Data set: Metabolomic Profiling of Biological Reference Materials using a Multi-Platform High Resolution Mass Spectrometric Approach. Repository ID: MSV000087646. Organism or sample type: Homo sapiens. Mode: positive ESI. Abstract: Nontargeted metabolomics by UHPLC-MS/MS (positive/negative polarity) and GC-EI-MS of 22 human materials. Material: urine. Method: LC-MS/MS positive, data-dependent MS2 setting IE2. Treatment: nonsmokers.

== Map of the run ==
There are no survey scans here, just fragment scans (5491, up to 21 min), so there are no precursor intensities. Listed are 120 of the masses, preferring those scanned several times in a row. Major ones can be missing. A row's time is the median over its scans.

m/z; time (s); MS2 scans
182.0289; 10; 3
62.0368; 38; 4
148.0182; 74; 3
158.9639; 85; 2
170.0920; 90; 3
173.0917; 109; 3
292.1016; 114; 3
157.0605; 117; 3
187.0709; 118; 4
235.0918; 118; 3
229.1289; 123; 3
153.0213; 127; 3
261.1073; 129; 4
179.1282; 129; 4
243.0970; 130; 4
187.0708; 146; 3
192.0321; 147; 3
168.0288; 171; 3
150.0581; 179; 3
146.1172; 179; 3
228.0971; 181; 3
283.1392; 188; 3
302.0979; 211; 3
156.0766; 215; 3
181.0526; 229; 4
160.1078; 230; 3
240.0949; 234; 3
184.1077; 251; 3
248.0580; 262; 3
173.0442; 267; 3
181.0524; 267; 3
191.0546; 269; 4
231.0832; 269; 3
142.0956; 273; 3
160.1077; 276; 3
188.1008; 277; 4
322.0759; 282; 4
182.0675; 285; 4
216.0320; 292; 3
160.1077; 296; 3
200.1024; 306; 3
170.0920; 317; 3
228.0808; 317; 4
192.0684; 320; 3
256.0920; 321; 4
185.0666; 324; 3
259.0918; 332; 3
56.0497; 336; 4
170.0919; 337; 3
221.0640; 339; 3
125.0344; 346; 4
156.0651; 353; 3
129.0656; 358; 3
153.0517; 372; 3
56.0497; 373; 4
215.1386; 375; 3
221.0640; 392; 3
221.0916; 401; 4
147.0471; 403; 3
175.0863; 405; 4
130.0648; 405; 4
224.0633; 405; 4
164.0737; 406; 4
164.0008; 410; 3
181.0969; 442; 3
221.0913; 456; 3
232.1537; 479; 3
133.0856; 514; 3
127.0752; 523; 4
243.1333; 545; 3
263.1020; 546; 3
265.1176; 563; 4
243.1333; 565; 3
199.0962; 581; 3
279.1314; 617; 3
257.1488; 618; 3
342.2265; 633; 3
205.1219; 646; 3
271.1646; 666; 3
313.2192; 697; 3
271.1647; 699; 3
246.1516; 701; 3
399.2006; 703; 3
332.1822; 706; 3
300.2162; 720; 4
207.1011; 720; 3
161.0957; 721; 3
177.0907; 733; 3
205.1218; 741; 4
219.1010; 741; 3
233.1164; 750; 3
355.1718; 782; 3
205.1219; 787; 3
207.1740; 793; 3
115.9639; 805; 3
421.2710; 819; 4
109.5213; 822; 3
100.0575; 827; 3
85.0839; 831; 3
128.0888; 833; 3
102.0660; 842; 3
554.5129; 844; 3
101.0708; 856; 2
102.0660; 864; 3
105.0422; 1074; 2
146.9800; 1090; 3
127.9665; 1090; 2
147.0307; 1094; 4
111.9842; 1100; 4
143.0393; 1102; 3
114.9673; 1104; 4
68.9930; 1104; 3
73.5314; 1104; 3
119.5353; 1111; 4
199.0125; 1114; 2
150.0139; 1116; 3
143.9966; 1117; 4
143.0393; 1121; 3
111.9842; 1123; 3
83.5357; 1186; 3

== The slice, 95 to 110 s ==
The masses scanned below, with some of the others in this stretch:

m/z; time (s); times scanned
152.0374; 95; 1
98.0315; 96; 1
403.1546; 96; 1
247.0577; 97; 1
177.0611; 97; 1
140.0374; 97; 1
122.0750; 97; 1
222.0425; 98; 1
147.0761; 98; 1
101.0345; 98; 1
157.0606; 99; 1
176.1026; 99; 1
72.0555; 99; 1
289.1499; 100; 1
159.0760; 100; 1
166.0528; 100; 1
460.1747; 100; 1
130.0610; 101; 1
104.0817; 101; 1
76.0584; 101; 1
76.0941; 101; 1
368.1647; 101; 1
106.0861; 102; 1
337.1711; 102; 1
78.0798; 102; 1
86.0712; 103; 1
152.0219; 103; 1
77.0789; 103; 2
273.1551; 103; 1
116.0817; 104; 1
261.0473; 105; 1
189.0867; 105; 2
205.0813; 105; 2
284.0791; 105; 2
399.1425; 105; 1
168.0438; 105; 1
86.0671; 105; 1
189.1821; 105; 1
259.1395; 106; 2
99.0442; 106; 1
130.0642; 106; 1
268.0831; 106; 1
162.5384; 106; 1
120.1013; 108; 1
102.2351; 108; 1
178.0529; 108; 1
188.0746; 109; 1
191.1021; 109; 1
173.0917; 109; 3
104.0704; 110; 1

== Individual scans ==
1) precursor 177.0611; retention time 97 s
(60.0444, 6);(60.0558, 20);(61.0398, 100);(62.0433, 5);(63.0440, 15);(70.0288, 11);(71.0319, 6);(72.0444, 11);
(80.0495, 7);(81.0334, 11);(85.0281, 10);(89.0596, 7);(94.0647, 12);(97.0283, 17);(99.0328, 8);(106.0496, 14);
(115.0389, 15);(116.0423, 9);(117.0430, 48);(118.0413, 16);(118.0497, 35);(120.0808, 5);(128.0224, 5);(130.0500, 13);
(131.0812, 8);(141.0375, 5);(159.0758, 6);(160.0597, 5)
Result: Tentatively Allantoic acid, NC(=O)NC(NC(N)=O)C(=O)O (C4H8N4O4, [M+H]+).

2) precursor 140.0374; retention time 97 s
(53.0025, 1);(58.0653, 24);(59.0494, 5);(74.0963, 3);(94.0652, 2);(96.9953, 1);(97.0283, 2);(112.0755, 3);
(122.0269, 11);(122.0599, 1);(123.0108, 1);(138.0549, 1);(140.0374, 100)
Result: C3H10NO3S+; most likely C3H9NO3S as [M+H]+. No structure assigned. Likely class: Organic sulfonic acids and derivatives.

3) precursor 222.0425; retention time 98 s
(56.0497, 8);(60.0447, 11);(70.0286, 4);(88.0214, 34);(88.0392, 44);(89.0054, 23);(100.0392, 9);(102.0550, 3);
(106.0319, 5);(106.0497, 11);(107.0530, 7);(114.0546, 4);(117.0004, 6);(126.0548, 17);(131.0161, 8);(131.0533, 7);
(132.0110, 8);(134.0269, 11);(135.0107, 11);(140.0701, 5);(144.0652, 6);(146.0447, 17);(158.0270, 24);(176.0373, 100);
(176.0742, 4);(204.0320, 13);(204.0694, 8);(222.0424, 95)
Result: Neutral losses: H2O to 204.0320, CH2O2 to 176.0373, CH2O2 + H2O to 158.0270. Tentatively 1-oxo-1,4-thiazepane-3,5-dicarboxylic acid, O=C(O)C1CCS(=O)CC(C(=O)O)N1 (C7H11NO5S, [M+H]+). Likely class: Carboxylic acids and derivatives.
Possible structures for C7H11NO5S [M+H]+ (probability): 1-oxo-1,4-thiazepane-3,5-dicarboxylic acid, O=C(O)C1CCS(=O)CC(C(=O)O)N1: 0.65; something else: 0.35

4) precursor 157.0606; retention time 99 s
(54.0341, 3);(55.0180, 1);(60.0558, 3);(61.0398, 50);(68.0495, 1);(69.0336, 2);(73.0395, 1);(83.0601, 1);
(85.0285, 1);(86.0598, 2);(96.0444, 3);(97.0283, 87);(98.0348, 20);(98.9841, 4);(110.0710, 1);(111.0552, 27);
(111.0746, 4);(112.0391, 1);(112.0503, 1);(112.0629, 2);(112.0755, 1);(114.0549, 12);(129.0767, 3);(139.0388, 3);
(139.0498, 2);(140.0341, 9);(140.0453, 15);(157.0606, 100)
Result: Composition C6H9N2O3+; not identified further. May be an in-source fragment.

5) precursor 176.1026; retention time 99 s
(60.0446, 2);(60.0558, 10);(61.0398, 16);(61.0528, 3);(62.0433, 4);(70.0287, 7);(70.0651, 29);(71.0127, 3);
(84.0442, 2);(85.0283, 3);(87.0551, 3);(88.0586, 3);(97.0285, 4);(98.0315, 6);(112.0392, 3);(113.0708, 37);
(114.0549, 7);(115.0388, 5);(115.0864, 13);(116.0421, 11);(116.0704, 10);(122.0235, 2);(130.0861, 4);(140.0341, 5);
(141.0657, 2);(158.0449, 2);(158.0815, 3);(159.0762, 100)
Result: Formula C6H13N3O3, ion [M+H]+. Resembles Citrulline (NC(=O)NCCCC(N)C(=O)O) but not peak for peak; possibly an isomer. Class: Organic acids and derivatives > Carboxylic acids and derivatives.

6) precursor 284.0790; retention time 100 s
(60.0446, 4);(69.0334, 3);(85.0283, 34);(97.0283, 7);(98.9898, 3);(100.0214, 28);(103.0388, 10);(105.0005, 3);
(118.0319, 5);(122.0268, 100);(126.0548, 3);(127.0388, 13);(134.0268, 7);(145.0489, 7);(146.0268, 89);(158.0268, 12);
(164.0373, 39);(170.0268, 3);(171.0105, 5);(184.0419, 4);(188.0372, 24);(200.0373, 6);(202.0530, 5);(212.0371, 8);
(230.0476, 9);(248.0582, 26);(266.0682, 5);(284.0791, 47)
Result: C9H18NO7S+; most likely C9H17NO7S as [M+H]+. No structure assigned.

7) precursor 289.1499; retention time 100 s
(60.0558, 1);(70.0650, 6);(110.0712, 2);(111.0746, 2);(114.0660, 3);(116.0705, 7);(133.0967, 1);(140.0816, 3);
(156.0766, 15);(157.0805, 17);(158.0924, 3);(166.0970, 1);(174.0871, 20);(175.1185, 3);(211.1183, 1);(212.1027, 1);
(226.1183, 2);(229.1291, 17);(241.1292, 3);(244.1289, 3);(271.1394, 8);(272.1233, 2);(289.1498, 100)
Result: C11H21N4O5+; most likely C11H20N4O5 as [M+H]+. No structure assigned. Likely class: Carboxylic acids and derivatives.
Possible structures for C11H20N4O5 [M+H]+ (probability): NC(CCCN=C1NC(=O)C(CC(O)CO)N1)C(=O)O: 0.49; CC1(C(O)CO)NC(=NCCCC(N)C(=O)O)NC1=O: 0.06; something else: 0.45

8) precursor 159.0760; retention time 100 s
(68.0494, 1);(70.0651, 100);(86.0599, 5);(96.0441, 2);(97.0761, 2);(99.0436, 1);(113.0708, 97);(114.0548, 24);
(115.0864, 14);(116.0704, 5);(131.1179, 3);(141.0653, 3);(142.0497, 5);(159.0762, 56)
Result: Elutes with scan 5, and the two masses fit one molecule, C6H13N3O3, as [M+H]+ there and [M+H-NH3]+ here. That would make the ion C6H11N2O3+.

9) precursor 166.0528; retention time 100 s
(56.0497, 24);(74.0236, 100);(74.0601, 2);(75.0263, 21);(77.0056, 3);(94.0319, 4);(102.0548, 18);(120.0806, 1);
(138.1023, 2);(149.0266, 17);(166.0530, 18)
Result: Methionine sulfoxide, C5H11NO3S, [M+H]+, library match (level 2). SMILES C[S+]([O-])CCC(N)C(=O)O

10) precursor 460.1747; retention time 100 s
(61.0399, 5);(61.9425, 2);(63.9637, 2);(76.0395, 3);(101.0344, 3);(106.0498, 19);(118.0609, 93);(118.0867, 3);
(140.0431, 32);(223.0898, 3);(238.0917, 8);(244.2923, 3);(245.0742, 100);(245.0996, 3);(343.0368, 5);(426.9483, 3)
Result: Low-mass fragments fit 106.0498 C3H8NO3+. Formula candidates: C19H30N3O8S+ 0.15.

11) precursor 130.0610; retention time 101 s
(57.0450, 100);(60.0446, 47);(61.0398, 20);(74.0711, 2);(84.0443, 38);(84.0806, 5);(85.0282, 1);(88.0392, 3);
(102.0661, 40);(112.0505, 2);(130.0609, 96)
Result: C4H8N3O2+; most likely C4H7N3O2 as [M+H]+. No structure assigned.
Possible structures for C4H7N3O2 [M+H]+ (probability): 2-amino-4-hydroxy-3-methyl-4H-imidazol-5-one, CN1C(=N)NC(=O)C1O: 0.33; 5-hydroxy-2-methyliminoimidazolidin-4-one, CN=C1NC(=O)C(O)N1: 0.04; something else: 0.63

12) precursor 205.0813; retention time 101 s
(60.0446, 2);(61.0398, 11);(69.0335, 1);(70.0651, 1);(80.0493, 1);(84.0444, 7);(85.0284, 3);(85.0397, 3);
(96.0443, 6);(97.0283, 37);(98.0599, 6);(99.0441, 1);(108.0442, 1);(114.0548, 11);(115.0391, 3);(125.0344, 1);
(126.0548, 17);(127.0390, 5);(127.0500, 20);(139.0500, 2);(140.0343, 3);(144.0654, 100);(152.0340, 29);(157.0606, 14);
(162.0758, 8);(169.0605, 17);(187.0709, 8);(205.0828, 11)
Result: Composition C7H13N2O5+; not identified further.

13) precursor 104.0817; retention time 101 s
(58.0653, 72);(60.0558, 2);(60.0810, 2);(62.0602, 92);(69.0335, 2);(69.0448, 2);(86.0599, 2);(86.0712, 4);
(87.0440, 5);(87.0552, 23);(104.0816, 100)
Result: C3H10N3O+; most likely C3H9N3O as [M+H]+. No structure assigned. Likely class: Organonitrogen compounds.
Possible structures for C3H9N3O [M+H]+ (probability): 2-(2-hydroxyethyl)guanidine, NC(N)=NCCO: 0.26; something else: 0.74

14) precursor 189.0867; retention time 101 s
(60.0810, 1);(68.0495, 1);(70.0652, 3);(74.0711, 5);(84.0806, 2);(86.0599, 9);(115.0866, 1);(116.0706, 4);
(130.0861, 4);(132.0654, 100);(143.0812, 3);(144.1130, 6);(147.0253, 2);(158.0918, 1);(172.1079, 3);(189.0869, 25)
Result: [M+H]+ of C7H12N2O4; a weak lead is glycyl-hydroxyproline, NCC(=O)N1CC(O)CC1C(=O)O or something close to it. Likely class: Carboxylic acids and derivatives.

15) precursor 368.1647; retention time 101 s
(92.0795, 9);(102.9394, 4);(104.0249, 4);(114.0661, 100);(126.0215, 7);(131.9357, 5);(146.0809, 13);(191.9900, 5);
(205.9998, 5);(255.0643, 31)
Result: Low-mass fragments fit 146.0809 C6H12NO3+, 114.0661 C4H8N3O+.

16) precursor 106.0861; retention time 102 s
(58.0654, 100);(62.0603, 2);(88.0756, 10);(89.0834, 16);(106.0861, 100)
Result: C4H12NO2+; most likely C4H11NO2 as [M+H]+. No structure assigned.
Possible structures for C4H11NO2 [M+H]+ (probability): 2-hydroxy-N,N-dimethylethanamine oxide, C[N+](C)([O-])CCO: 0.49; something else: 0.51

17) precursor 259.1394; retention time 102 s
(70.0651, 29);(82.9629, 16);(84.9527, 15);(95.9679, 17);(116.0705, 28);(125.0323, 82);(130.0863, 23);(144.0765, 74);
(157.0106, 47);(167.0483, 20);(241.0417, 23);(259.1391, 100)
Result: C10H19N4O4+; most likely C10H18N4O4 as [M+H]+. No structure assigned. Likely class: Carboxylic acids and derivatives. This scan alone may not settle the call.
Possible structures for C10H18N4O4 [M+H]+ (probability): NC(CCCN=C1NC(=O)C(CCO)N1)C(=O)O: 0.47; CC1(CO)NC(=NCCCC(N)C(=O)O)NC1=O: 0.10; something else: 0.43

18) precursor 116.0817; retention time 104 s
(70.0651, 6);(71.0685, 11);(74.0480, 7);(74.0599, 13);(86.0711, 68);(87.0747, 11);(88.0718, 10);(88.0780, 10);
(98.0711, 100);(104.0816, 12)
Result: C4H10N3O+; most likely C4H9N3O as [M+H]+. No structure assigned.
Possible structures for C4H9N3O [M+H]+ (probability): (2-amino-4,5-dihydroimidazol-1-yl)methanol, NC1=NCCN1CO: 0.28; (4,5-dihydro-1H-imidazol-2-ylamino)methanol, OCNC1=NCCN1: 0.06; something else: 0.66

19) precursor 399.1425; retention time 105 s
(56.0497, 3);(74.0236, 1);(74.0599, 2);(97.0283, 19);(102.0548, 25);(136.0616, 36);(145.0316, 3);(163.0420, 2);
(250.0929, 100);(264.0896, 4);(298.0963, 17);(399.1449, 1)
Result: [M]+, C15H23N6O5S, C[S+](CCC(N)C(=O)O)CC1OC(n2cnc3c(N)ncnc32)C(O)C1O, S-adenosyl-L-methionine [level 2]. (Nucleosides, nucleotides, and analogues / 5-deoxyribonucleosides)

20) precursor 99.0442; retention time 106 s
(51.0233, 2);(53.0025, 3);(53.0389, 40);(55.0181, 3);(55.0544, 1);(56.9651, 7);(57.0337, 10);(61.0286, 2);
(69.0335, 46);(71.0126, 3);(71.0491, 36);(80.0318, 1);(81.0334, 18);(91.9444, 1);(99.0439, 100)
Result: Composition C5H7O2+; not identified further.

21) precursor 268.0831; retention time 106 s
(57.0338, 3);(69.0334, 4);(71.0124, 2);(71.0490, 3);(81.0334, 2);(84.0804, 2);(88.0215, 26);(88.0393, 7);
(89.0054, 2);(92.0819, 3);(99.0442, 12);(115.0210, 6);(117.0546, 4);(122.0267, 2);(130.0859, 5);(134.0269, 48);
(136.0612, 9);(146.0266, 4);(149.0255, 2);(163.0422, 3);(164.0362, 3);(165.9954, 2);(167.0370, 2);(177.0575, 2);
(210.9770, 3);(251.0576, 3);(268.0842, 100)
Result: Best ion formula, uncertain: C9H18NO6S+.
Possible structures for C9H17NO6S [M+H]+ (probability): S-Ribosyl-homocysteine, NC(CCSCC1OC(O)C(O)C1O)C(=O)O: 0.21; NC(CCSCC(O)C(O)C(=O)CO)C(=O)O: 0.07; something else: 0.72

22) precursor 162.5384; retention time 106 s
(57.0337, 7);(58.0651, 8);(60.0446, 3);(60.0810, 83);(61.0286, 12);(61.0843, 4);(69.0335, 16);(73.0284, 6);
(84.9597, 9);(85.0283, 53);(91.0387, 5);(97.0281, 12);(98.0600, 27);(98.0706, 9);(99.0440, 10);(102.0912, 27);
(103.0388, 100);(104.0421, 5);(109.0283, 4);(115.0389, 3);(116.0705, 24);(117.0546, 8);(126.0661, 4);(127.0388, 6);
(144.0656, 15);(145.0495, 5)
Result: Unknown.

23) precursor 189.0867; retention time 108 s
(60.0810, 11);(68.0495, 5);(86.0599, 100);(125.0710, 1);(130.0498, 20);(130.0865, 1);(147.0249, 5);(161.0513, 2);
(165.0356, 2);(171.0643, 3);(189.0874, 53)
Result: Composition C7H13N2O4+; not identified further. Likely class: Carboxylic acids and derivatives.

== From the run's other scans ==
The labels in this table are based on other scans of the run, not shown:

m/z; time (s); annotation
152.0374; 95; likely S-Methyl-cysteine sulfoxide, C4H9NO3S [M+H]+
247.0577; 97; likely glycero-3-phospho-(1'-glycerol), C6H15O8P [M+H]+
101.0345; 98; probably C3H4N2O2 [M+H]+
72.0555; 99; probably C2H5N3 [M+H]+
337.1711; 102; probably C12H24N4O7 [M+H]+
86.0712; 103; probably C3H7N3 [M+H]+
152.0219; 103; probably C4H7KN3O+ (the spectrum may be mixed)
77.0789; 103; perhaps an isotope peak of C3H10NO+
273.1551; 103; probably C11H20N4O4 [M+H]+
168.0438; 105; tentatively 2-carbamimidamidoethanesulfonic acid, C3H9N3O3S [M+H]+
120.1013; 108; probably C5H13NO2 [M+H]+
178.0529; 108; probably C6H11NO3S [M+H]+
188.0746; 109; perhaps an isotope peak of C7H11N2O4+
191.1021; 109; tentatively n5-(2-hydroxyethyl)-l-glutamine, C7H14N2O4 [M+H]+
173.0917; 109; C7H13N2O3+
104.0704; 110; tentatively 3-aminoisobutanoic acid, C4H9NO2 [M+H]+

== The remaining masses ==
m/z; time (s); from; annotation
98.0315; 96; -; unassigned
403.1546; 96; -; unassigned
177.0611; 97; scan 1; tentatively Allantoic acid, C4H8N4O4 [M+H]+
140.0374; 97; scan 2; probably C3H9NO3S [M+H]+
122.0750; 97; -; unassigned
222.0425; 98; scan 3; tentatively 1-oxo-1,4-thiazepane-3,5-dicarboxylic acid, C7H11NO5S [M+H]+
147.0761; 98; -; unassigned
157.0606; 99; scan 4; C6H9N2O3+
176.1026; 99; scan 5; tentatively Citrulline or an isomer, C6H13N3O3 [M+H]+
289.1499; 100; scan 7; probably C11H20N4O5 [M+H]+
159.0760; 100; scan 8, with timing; probably [M+H-NH3]+ of the molecule that gives 176.1026 (tentatively Citrulline or an isomer)
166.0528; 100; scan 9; putatively Methionine sulfoxide, C5H11NO3S [M+H]+
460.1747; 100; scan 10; unassigned
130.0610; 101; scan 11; probably C4H7N3O2 [M+H]+
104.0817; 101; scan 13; probably C3H9N3O [M+H]+
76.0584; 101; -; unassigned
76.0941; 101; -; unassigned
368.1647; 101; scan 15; unassigned
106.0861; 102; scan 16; probably C4H11NO2 [M+H]+
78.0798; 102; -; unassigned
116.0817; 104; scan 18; probably C4H9N3O [M+H]+
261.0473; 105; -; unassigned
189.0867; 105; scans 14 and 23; tentatively glycyl-hydroxyproline or an isomer, C7H12N2O4 [M+H]+
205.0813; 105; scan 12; C7H13N2O5+
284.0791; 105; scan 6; probably C9H17NO7S [M+H]+
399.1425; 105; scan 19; putatively S-adenosyl-L-methionine, C15H23N6O5S [M]+
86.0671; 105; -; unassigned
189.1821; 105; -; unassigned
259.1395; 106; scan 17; probably C10H18N4O4 [M+H]+
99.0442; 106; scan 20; C5H7O2+
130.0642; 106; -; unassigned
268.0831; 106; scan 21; tentatively C9H18NO6S+
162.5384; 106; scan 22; unassigned
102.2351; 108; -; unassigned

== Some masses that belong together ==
- At 99 s, 2 masses probably come from one molecule, tentatively Citrulline or an isomer (C6H13N3O3): 176.1026 [M+H]+ and 159.0760 [M+H-NH3]+.